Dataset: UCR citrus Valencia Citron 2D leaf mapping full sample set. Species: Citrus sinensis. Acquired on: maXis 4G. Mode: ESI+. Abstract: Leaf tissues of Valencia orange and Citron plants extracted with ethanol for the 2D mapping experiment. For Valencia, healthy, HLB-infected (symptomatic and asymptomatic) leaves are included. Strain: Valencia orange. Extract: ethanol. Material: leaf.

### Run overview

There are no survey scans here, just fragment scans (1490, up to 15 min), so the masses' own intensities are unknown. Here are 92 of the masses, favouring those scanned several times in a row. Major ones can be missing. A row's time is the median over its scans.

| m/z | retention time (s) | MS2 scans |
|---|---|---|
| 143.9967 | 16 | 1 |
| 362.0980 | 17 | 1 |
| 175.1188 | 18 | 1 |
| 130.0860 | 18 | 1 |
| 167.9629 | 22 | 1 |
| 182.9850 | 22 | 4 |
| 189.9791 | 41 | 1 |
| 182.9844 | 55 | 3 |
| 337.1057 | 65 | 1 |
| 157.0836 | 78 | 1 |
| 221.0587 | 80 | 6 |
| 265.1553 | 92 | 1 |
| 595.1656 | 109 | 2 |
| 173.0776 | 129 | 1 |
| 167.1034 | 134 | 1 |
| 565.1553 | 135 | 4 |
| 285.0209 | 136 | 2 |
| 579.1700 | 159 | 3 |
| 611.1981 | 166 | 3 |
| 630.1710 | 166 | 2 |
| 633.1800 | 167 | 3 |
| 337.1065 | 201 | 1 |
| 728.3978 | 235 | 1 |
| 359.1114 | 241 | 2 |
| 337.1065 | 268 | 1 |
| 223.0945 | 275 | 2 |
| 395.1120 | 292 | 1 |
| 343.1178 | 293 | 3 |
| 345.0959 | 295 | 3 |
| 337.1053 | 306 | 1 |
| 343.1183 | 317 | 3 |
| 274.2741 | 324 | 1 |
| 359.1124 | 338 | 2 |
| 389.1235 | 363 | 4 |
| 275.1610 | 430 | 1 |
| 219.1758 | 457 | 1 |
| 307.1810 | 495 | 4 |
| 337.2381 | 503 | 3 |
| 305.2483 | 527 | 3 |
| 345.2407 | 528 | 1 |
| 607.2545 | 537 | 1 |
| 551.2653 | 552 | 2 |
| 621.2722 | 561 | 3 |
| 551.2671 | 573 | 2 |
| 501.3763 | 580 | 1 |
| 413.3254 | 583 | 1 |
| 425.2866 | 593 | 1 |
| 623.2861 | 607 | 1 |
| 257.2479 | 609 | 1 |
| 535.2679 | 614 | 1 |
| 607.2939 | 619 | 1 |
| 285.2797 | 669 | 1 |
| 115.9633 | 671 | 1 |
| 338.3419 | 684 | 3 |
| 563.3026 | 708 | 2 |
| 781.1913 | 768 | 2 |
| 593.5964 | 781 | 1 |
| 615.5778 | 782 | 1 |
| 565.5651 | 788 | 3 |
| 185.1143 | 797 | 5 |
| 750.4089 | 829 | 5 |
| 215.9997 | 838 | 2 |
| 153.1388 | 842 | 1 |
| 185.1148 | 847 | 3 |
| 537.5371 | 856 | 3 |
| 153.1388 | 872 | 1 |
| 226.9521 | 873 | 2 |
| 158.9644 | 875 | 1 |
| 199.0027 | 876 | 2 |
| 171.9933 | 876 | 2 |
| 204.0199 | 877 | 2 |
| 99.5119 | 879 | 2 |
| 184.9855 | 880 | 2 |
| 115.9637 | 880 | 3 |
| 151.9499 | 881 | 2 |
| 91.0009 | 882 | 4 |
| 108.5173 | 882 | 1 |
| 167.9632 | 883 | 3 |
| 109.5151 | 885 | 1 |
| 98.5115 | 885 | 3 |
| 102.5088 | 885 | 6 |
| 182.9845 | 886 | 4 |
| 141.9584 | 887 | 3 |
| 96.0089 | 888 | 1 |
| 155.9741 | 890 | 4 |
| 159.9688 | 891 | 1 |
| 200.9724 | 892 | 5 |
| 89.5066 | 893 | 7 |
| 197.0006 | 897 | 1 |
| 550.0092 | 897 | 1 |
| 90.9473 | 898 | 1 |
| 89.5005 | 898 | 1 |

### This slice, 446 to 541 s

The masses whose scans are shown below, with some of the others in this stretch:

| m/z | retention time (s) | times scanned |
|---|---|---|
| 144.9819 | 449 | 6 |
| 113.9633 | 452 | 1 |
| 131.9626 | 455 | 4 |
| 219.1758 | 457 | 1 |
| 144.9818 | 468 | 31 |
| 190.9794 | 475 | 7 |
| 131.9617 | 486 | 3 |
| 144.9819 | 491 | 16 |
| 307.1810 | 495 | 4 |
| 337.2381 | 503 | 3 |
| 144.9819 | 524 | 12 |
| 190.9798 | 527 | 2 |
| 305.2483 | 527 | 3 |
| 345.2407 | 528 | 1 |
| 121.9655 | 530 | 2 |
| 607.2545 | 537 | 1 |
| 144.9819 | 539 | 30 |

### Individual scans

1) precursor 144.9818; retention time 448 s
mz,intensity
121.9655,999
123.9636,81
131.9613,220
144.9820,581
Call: Reads as inorganic or metal-containing ion.

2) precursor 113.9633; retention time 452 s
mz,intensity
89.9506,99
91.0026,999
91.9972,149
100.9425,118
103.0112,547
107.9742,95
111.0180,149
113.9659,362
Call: Reads as inorganic or metal-containing ion. A better scan would help confirm this.

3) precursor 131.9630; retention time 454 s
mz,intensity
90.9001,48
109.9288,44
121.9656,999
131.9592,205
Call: Reads as inorganic or metal-containing ion. A better scan would help confirm this.

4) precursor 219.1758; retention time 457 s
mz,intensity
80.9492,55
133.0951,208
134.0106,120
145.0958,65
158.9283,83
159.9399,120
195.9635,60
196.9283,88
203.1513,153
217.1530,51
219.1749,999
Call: Ion formula probably C15H23O+. A better scan would help confirm this.

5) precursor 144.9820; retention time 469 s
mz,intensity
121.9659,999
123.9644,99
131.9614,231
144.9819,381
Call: Reads as inorganic or metal-containing ion.

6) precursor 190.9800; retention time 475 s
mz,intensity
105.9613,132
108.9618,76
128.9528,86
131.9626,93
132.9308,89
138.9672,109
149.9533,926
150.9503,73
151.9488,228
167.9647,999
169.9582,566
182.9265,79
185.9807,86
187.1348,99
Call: Reads as inorganic or metal-containing ion.

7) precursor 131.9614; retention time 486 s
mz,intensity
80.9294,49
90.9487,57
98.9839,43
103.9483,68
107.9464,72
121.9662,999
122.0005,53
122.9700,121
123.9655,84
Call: Reads as inorganic or metal-containing ion. A better scan would help confirm this.

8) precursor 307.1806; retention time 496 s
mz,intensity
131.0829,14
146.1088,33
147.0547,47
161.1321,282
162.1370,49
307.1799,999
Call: Ion formula C20H23N2O+; adduct and structure open. A better scan would help confirm this.
Peak assignments: 147.0547 = C8H7N2O+; 161.1321 = C12H17+; 307.1799 = C20H23N2O+ (precursor)

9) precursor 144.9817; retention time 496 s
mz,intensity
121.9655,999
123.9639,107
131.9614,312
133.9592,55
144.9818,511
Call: Reads as inorganic or metal-containing ion.

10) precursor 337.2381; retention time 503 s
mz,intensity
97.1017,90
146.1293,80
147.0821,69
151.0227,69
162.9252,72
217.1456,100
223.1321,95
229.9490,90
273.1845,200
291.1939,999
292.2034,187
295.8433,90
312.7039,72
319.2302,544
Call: C20H33O4+; most likely C20H32O4 as [M+H]+. No structure assigned.
Peak assignments: 97.1017 = C7H13+; 223.1321 = C13H19O3+; 273.1845 = C18H25O2+; 291.1939 = C18H27O3+

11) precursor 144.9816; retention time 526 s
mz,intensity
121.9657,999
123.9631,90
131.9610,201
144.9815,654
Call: Reads as inorganic or metal-containing ion.

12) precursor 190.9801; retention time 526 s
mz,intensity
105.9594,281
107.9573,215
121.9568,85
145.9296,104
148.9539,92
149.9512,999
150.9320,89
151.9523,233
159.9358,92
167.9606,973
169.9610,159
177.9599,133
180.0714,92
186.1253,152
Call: Reads as inorganic or metal-containing ion.

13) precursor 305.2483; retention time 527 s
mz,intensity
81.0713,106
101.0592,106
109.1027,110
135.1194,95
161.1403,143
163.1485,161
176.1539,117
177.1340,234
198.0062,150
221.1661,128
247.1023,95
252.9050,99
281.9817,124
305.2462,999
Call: Ion formula probably C20H33O2+.

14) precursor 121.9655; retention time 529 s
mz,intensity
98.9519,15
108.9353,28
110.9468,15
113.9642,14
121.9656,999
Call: Reads as inorganic or metal-containing ion. A better scan would help confirm this.

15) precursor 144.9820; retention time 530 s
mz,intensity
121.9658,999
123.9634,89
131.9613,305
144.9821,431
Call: Reads as inorganic or metal-containing ion.

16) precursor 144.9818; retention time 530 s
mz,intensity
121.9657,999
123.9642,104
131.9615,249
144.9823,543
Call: Reads as inorganic or metal-containing ion.

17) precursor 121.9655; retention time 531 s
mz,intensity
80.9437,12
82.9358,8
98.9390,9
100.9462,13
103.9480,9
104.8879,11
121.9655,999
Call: Reads as inorganic or metal-containing ion.

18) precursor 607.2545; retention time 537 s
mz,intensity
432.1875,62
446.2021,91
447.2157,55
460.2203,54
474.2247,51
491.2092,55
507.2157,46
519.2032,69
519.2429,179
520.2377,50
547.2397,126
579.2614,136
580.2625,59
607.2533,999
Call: Ion formula probably C35H35N4O6+. A better scan would help confirm this.
Peak assignments: 432.1875 = C25H26N3O4+; 460.2203 = C27H30N3O4+; 474.2247 = C29H32NO5+; 491.2092 = C30H27N4O3+; 519.2032 = C31H27N4O4+; 579.2614 = C34H35N4O5+; 607.2533 = C35H35N4O6+ (precursor)

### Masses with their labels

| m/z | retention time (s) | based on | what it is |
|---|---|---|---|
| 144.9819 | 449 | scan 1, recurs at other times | probably an inorganic or metal-containing ion (perhaps background, or a peak's tail) |
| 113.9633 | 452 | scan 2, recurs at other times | probably an inorganic or metal-containing ion (perhaps background, or a peak's tail) |
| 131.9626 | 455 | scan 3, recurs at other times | probably an inorganic or metal-containing ion (perhaps background, or a peak's tail) |
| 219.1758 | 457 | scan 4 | tentatively C15H23O+ |
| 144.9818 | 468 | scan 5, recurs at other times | probably an inorganic or metal-containing ion (perhaps background, or a peak's tail) |
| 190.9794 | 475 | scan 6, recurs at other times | probably an inorganic or metal-containing ion (perhaps background, or a peak's tail) |
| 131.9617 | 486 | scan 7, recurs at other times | probably an inorganic or metal-containing ion (perhaps background, or a peak's tail) |
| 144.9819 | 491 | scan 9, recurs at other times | probably an inorganic or metal-containing ion (perhaps background, or a peak's tail) |
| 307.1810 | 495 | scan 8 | probably C20H23N2O+ |
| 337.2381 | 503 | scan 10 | probably C20H32O4 [M+H]+ |
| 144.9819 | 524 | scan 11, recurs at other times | probably an inorganic or metal-containing ion (perhaps background, or a peak's tail) |
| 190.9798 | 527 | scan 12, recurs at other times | probably an inorganic or metal-containing ion (perhaps background, or a peak's tail) |
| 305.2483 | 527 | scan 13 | tentatively C20H33O2+ |
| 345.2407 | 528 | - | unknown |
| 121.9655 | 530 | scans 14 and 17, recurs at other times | probably an inorganic or metal-containing ion (perhaps background, or a peak's tail) |
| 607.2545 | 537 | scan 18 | tentatively C35H35N4O6+ |
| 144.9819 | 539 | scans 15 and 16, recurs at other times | probably an inorganic or metal-containing ion (perhaps background, or a peak's tail) |